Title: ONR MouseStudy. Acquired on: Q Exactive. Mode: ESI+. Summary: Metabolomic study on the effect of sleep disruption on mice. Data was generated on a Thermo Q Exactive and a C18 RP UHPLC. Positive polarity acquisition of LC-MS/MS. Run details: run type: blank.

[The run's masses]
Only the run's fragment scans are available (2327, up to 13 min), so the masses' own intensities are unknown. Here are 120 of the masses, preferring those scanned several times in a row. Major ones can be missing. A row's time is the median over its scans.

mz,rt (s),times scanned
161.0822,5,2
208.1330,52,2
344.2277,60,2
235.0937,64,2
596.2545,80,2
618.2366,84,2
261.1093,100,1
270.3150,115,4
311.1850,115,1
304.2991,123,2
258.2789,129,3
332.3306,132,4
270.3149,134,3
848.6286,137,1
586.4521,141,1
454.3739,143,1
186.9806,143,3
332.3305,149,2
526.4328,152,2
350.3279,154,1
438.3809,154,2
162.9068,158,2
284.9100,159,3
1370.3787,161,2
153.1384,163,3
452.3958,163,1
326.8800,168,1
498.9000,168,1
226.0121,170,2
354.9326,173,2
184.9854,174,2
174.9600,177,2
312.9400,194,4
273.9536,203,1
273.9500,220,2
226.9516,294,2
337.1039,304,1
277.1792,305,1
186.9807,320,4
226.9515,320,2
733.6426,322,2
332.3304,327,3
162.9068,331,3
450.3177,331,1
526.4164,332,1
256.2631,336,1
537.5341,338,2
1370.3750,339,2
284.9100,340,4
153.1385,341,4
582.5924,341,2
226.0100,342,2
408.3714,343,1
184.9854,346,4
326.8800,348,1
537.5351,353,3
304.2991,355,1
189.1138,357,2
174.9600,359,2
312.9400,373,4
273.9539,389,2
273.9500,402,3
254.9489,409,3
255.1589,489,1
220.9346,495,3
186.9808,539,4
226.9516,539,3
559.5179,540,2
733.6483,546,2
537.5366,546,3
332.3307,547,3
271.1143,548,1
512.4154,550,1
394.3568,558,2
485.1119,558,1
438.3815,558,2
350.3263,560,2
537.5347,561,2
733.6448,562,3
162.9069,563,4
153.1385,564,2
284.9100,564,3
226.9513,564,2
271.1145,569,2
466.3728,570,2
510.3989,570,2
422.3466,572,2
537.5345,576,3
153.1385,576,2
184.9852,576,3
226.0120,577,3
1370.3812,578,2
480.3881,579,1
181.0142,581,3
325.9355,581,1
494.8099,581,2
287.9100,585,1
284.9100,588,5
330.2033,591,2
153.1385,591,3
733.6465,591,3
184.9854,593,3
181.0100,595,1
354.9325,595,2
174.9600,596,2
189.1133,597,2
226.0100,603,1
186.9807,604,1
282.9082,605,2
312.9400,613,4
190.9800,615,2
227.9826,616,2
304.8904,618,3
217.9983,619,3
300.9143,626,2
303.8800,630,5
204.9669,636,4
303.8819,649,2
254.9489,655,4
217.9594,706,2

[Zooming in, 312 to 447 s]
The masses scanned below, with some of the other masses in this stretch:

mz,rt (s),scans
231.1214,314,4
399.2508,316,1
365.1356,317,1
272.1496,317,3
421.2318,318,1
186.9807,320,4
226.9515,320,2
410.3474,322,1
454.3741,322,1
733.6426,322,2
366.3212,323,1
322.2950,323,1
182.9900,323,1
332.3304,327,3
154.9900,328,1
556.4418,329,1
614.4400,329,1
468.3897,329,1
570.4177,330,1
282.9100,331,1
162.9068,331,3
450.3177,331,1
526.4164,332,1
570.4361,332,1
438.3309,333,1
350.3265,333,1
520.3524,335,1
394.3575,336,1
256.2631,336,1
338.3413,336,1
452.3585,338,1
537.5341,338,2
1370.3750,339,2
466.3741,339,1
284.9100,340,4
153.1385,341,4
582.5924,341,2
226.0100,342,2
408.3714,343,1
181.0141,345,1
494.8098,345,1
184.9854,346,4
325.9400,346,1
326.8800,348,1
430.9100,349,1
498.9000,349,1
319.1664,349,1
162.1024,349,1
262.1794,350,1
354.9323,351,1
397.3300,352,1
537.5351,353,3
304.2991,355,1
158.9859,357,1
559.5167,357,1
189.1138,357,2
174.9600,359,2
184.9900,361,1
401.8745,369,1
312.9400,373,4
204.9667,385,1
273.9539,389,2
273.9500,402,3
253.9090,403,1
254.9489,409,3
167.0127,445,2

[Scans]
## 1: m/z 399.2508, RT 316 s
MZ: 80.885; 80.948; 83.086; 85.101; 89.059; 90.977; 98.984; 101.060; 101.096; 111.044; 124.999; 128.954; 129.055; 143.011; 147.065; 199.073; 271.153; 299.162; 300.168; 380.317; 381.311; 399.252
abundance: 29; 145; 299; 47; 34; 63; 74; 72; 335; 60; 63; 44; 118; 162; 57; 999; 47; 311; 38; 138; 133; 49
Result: C18H39O7P, [M+H]+: Tri(butoxyethyl)phosphate or an isomer (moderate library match). CCCCOCCOP(=O)(OCCOCCCC)OCCOCCCC. Belongs to Organic acids and derivatives / Organic phosphoric acids and derivatives.
Peak formulas, by exact mass: 399.252: C18H40O7P+ (precursor) | 299.162: C12H28O6P+ | 199.073: C6H16O5P+ | 143.011: C2H8O5P+ | 124.999: C2H6O4P+ | 101.096: C6H13O+ | 98.984: H4O4P+ | 83.086: C6H11+

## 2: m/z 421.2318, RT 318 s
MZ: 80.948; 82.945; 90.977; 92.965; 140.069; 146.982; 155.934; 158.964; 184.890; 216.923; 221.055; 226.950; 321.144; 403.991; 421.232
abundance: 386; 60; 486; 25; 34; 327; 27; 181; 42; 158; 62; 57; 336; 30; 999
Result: Comes out with scan 1, and together they fit one molecule, C18H39O7P, as [M+H]+ there and [M+Na]+ here. That would make the ion C18H39NaO7P+.

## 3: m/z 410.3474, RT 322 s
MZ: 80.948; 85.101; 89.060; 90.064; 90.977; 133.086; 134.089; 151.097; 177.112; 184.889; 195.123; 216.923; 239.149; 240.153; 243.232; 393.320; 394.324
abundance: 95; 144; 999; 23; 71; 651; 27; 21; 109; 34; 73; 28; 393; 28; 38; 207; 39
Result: [M+NH4]+ of C21H44O6; a weak lead is 2-[2-[2-[2-(2-undecoxyethoxy)ethoxy]ethoxy]ethoxy]ethanol, CCCCCCCCCCCOCCOCCOCCOCCOCCO or something close to it. (p = 0.52). Likely class: Organooxygen compounds.
Peak formulas, by exact mass: 393.320: C21H45O6+ (loss of NH3) | 239.149: C10H23O6+ | 195.123: C8H19O5+ | 85.101: C6H13+
Candidates for C21H44O6 [M+NH4]+, with the chance of each: 2-[2-[2-[2-(2-undecoxyethoxy)ethoxy]ethoxy]ethoxy]ethanol, CCCCCCCCCCCOCCOCCOCCOCCOCCO (38%) | CC(C)CCCCCCCCOCCOCCOCCOCCOCCO (5%) | not listed (57%)

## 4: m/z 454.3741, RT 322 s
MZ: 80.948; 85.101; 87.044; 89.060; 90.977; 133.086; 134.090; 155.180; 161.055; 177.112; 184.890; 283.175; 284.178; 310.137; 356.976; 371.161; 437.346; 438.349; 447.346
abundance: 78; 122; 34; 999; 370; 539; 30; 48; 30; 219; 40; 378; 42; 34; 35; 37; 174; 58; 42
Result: [M+NH4]+ of C23H48O7; a weak lead is CCCCCCCCCCCOCCOCCOCCOCCOCCOCCO or something close to it. (p = 0.52). Likely class: Organooxygen compounds.
Peak formulas, by exact mass: 437.346: C23H49O7+ (loss of NH3) | 283.175: C12H27O7+ | 177.112: C8H17O4+ | 155.180: C11H23+ | 133.086: C6H13O3+ | 89.060: C4H9O2+ | 85.101: C6H13+
Candidates for C23H48O7 [M+NH4]+, with the chance of each: CCCCCCCCCCCOCCOCCOCCOCCOCCOCCO (37%) | not listed (63%)

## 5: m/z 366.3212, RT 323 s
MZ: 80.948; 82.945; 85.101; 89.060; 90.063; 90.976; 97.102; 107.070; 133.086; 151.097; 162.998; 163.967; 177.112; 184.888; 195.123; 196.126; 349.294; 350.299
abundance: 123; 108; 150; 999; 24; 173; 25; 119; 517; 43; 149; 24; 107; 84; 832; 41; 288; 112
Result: [M+NH4]+ of C19H40O5; a weak lead is 2-[2-[2-(2-undecoxyethoxy)ethoxy]ethoxy]ethanol, CCCCCCCCCCCOCCOCCOCCOCCO or something close to it. (p = 0.50). Likely class: Organooxygen compounds.
Peak formulas, by exact mass: 349.294: C19H41O5+ (loss of NH3) | 195.123: C8H19O5+ | 151.097: C6H15O4+ | 107.070: C4H11O3+ | 85.101: C6H13+
Candidates for C19H40O5 [M+NH4]+, with the chance of each: 2-[2-[2-(2-undecoxyethoxy)ethoxy]ethoxy]ethanol, CCCCCCCCCCCOCCOCCOCCOCCO (31%) | not listed (69%)

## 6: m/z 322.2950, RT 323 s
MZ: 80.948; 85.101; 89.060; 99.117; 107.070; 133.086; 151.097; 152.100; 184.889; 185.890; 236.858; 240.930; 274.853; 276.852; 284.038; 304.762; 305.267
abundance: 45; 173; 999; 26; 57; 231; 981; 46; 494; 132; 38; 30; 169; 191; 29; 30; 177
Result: [M+NH4]+ of C17H36O4; a weak lead is 2-[2-(2-undecoxyethoxy)ethoxy]ethanol, CCCCCCCCCCCOCCOCCOCCO or something close to it. (p = 0.52). Likely class: Organooxygen compounds.
Peak formulas, by exact mass: 305.267: C17H37O4+ (loss of NH3) | 151.097: C6H15O4+ | 107.070: C4H11O3+ | 85.101: C6H13+
Candidates for C17H36O4 [M+NH4]+, with the chance of each: 2-[2-(2-undecoxyethoxy)ethoxy]ethanol, CCCCCCCCCCCOCCOCCOCCO (39%) | 2-[2-[2-(9-methyldecoxy)ethoxy]ethoxy]ethanol, CC(C)CCCCCCCCOCCOCCOCCO (7%) | not listed (54%)

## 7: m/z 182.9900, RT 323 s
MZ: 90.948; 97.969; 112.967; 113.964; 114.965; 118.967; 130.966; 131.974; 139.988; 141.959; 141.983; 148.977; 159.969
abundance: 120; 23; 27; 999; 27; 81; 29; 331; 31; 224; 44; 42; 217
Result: Likely inorganic or metal-containing ion. (p = 0.80)

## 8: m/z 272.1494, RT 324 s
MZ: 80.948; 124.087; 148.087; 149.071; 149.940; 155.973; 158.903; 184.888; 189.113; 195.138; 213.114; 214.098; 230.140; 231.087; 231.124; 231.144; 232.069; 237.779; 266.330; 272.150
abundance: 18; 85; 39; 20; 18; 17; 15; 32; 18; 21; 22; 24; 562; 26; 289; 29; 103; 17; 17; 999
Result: Best ion formula, uncertain: C14H18N5O+. This ion alone may not settle the call. (p = 0.78).
Peak formulas, by exact mass: 272.150: C14H18N5O+ (precursor) | 231.124: C12H15N4O+ (loss of C2H3N) | 230.140: C12H16N5+ (loss of C2H2O) | 214.098: C12H12N3O+ (loss of C2H6N2) | 148.087: C8H10N3+ | 124.087: C6H10N3+

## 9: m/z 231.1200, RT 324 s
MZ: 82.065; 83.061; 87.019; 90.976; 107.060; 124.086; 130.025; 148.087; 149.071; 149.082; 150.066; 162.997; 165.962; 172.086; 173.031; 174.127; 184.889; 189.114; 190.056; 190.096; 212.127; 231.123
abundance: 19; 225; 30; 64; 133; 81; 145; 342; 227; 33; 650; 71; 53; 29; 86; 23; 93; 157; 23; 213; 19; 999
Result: No confident formula. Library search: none.

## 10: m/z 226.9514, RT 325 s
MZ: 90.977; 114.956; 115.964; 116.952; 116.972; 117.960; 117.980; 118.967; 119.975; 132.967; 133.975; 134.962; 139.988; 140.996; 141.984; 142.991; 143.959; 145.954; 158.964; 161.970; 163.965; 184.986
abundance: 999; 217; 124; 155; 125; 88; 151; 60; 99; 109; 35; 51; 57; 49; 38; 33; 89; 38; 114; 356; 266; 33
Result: Likely salt cluster ion. (p = 0.80)

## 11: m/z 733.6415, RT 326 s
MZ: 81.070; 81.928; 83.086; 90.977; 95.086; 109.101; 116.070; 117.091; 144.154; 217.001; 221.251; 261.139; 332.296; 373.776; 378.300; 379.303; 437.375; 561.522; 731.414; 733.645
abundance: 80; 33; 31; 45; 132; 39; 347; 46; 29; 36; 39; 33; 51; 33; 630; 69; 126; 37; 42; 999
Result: No confident formula. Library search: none.

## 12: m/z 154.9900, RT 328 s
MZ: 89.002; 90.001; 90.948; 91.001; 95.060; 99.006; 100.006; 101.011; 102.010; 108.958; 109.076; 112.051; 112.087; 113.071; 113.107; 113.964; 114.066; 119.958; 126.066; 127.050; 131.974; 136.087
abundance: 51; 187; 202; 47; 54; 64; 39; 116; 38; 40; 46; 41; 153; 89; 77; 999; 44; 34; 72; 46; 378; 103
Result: Probably not a sample metabolite as such: iron adduct ion, FeC4H7N2O+. A better scan would help confirm this. (p = 0.94)

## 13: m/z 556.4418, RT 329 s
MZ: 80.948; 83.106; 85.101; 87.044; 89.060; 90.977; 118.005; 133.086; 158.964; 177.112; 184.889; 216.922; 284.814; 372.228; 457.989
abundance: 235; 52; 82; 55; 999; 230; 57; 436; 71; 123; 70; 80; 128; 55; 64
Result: [M+NH4]+ of C28H58O9; probably Octaethylene glycol monododecyl ether, CCCCCCCCCCCCOCCOCCOCCOCCOCCOCCOCCOCCO or a near isomer. (p = 0.72). Likely class: Organooxygen compounds. A better scan would help confirm this.
Peak formulas, by exact mass: 177.112: C8H17O4+ | 133.086: C6H13O3+ | 89.060: C4H9O2+ | 87.044: C4H7O2+ | 85.101: C6H13+

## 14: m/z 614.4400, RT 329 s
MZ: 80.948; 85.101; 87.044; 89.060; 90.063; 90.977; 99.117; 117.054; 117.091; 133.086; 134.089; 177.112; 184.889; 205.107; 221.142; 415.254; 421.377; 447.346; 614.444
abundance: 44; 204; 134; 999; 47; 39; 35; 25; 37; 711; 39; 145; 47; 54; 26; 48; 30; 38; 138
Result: No confident formula. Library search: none.

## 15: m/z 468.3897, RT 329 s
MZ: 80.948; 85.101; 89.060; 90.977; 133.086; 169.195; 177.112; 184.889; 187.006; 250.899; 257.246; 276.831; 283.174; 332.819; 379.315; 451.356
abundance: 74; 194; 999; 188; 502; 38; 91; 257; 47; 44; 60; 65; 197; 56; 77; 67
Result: Likely formula C24H50O7 ([M+NH4]+, ion C24H54NO7+). (p = 0.73). Likely class: Organooxygen compounds.
Peak formulas, by exact mass: 283.174: C12H27O7+ | 257.246: C16H33O2+ | 85.101: C6H13+
Candidates for C24H50O7 [M+NH4]+, with the chance of each: Hexaethylene glycol monododecyl ether, CCCCCCCCCCCCOCCOCCOCCOCCOCCOCCO (14%) | CCCCCCCCCCC(C)OCCOCCOCCOCCOCCOCCO (in silico) (10%) | CC(C)CC(C)CC(CC(C)C)OCCOCCOCCOCCOCCOCCO (5%) | not listed (71%)

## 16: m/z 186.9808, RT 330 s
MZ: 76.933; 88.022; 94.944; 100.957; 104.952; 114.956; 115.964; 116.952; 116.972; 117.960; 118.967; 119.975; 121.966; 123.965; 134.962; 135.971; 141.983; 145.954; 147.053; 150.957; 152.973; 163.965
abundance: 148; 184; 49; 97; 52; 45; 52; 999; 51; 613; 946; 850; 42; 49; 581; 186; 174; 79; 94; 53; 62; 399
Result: Likely inorganic or metal-containing ion. (p = 0.80)

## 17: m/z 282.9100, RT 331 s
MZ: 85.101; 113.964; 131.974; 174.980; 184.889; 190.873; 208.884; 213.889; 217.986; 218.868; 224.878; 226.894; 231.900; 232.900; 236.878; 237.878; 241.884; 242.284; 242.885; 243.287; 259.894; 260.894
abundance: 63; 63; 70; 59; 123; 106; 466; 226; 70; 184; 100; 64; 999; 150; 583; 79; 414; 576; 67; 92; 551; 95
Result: Likely inorganic or metal-containing ion. (p = 0.80)

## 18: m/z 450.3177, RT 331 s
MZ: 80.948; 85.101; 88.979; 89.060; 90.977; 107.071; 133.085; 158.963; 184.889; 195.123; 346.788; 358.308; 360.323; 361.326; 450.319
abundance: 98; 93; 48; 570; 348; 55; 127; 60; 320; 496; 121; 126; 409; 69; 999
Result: Likely formula C24H45NO5 ([M+Na]+, ion C24H45NNaO5+). (p = 0.80).
Peak formulas, by exact mass: 450.319: C24H45NNaO5+ (precursor) | 360.323: C22H43NNaO+ (loss of C2H2O4) | 358.308: C22H41NNaO+ (loss of C2H4O4) | 195.123: C8H19O5+ | 107.071: C4H11O3+ | 85.101: C6H13+
Candidates for C24H45NO5 [M+Na]+, with the chance of each: 2-(icosanoylamino)butanedioic acid, CCCCCCCCCCCCCCCCCCCC(=O)NC(CC(=O)O)C(=O)O (in silico) (15%) | not listed (85%)

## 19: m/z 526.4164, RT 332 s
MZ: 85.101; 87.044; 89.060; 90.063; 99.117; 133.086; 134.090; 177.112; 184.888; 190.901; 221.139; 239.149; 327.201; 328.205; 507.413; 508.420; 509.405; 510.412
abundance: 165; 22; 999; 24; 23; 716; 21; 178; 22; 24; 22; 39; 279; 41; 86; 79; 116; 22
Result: No confident formula. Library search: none.

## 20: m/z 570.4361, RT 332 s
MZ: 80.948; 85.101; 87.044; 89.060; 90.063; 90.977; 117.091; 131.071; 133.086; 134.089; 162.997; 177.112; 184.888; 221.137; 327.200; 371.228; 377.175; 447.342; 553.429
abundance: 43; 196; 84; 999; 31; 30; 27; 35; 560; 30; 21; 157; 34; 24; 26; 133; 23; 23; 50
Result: Candidate ion formulas, none certain: C32H60NO7+, score 0.59. Under C32H60NO7+: assigned ions: 87.044 C4H7O2+, 85.101 C6H13+. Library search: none.

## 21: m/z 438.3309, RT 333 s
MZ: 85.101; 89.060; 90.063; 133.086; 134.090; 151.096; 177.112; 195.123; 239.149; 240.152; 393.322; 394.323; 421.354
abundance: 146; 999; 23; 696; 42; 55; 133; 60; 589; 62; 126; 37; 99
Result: No confident formula. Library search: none.

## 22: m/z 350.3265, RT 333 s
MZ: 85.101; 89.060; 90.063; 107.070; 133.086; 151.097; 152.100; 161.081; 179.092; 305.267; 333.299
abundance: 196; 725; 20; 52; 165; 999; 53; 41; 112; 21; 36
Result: [M+NH4]+ of C19H40O4; a weak lead is 2-[2-(2-tridecoxyethoxy)ethoxy]ethanol, CCCCCCCCCCCCCOCCOCCOCCO or something close to it. (p = 0.52). Likely class: Organooxygen compounds.
Peak formulas, by exact mass: 151.097: C6H15O4+ | 107.070: C4H11O3+ | 85.101: C6H13+
Candidates for C19H40O4 [M+NH4]+, with the chance of each: 2-[2-(2-tridecoxyethoxy)ethoxy]ethanol, CCCCCCCCCCCCCOCCOCCOCCO (31%) | 2-[2-(2-tridecan-2-yloxyethoxy)ethoxy]ethanol, CCCCCCCCCCCC(C)OCCOCCOCCO (9%) | not listed (60%)

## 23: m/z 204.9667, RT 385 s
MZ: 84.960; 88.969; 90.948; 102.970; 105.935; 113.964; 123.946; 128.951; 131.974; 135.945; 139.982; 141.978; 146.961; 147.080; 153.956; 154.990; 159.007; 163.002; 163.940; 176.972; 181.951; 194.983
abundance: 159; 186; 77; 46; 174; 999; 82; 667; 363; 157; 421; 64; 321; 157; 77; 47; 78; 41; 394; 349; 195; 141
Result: Likely inorganic or metal-containing ion. (p = 0.80)

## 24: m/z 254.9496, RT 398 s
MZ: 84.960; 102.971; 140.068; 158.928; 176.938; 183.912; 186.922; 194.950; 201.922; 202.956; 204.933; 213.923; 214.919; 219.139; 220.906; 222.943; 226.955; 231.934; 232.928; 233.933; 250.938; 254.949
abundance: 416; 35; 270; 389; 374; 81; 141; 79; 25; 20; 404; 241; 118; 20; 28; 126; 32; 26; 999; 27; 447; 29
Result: Likely inorganic or metal-containing ion. (p = 0.80)

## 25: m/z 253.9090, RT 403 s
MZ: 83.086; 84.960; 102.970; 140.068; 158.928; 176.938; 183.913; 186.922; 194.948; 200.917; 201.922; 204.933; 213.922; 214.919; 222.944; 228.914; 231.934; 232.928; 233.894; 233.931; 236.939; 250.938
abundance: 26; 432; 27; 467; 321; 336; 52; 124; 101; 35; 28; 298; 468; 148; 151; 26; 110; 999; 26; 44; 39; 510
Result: Likely inorganic or metal-containing ion. (p = 0.80)

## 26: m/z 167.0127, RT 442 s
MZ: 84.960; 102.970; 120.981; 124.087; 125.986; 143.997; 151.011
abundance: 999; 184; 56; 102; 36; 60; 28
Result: Probably not a sample metabolite as such: calcium adduct ion, CaC5H7N2O2+. (p = 0.89)

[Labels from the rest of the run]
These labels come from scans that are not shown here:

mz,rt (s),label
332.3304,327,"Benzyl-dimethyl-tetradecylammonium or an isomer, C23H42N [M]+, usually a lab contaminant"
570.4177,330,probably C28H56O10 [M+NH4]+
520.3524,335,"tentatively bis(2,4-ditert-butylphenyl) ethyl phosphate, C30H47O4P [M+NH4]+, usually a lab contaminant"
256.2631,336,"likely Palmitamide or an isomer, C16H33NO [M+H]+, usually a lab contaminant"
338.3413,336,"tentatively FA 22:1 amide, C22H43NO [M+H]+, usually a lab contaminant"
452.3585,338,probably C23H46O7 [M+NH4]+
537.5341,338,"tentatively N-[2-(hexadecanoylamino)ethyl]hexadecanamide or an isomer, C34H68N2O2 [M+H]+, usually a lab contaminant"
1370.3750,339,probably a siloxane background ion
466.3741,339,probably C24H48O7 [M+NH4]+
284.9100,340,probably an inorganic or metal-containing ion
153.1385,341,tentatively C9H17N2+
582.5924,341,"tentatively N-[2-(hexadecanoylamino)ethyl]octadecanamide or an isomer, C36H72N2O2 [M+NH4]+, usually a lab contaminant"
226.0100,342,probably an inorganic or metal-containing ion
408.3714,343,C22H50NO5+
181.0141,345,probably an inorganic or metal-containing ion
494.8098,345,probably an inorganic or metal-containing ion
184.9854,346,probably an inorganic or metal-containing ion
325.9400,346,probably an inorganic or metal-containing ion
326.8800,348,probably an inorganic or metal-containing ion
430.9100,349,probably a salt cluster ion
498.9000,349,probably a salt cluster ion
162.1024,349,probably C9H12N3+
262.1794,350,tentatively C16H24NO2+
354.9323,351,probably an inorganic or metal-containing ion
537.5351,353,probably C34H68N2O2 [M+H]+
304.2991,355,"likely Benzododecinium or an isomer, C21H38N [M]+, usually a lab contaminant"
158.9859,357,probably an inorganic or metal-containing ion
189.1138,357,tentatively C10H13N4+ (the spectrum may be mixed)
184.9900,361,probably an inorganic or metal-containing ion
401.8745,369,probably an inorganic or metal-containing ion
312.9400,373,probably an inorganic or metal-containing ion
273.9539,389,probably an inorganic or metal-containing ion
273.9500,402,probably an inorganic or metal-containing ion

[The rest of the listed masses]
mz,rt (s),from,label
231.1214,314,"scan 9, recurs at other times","unassigned (perhaps background, or a peak's tail)"
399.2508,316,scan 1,"tentatively Tri(butoxyethyl)phosphate or an isomer, C18H39O7P [M+H]+, usually a lab contaminant"
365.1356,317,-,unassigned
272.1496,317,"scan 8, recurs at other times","tentatively C14H18N5O+ (perhaps background, or a peak's tail)"
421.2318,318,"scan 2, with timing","probably [M+Na]+ of the molecule that gives 399.2508 (tentatively Tri(butoxyethyl)phosphate or an isomer), usually a lab contaminant"
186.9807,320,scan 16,probably an inorganic or metal-containing ion
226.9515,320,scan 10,probably a salt cluster ion
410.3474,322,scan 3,"tentatively 2-[2-[2-[2-(2-undecoxyethoxy)ethoxy]ethoxy]ethoxy]ethanol or an isomer, C21H44O6 [M+NH4]+, usually a lab contaminant"
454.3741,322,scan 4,"tentatively CCCCCCCCCCCOCCOCCOCCOCCOCCOCCO or an isomer, C23H48O7 [M+NH4]+, usually a lab contaminant"
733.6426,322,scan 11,unassigned
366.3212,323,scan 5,"tentatively 2-[2-[2-(2-undecoxyethoxy)ethoxy]ethoxy]ethanol or an isomer, C19H40O5 [M+NH4]+, usually a lab contaminant"
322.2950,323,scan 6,"tentatively 2-[2-(2-undecoxyethoxy)ethoxy]ethanol or an isomer, C17H36O4 [M+NH4]+, usually a lab contaminant"
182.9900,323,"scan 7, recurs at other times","probably an inorganic or metal-containing ion (perhaps background, or a peak's tail)"
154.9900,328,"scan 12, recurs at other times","probably an iron adduct ion (perhaps background, or a peak's tail)"
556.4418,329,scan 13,"likely Octaethylene glycol monododecyl ether or an isomer, C28H58O9 [M+NH4]+, usually a lab contaminant"
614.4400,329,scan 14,unassigned
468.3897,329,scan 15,probably C24H50O7 [M+NH4]+
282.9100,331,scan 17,probably an inorganic or metal-containing ion
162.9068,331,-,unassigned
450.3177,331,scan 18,probably C24H45NO5 [M+Na]+
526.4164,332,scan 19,unassigned
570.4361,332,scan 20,unassigned
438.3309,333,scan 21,unassigned
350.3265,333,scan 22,"tentatively 2-[2-(2-tridecoxyethoxy)ethoxy]ethanol or an isomer, C19H40O4 [M+NH4]+, usually a lab contaminant"
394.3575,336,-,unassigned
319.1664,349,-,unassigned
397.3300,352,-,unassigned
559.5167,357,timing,probably [M+Na]+ of the molecule that gives 537.5351 (C34H68N2O2)
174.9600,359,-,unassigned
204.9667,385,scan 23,probably an inorganic or metal-containing ion
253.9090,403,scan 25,probably an inorganic or metal-containing ion
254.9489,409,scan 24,probably an inorganic or metal-containing ion
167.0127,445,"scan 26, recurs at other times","probably a calcium adduct ion (perhaps background, or a peak's tail)"

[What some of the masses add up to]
- At 316 s, 2 masses probably come from one molecule, tentatively Tri(butoxyethyl)phosphate or an isomer (C18H39O7P), usually a lab contaminant: 399.2508 [M+H]+ and 421.2318 [M+Na]+.
- At 353 s, 2 masses probably come from one molecule, C34H68N2O2: 537.5351 [M+H]+ and 559.5167 [M+Na]+.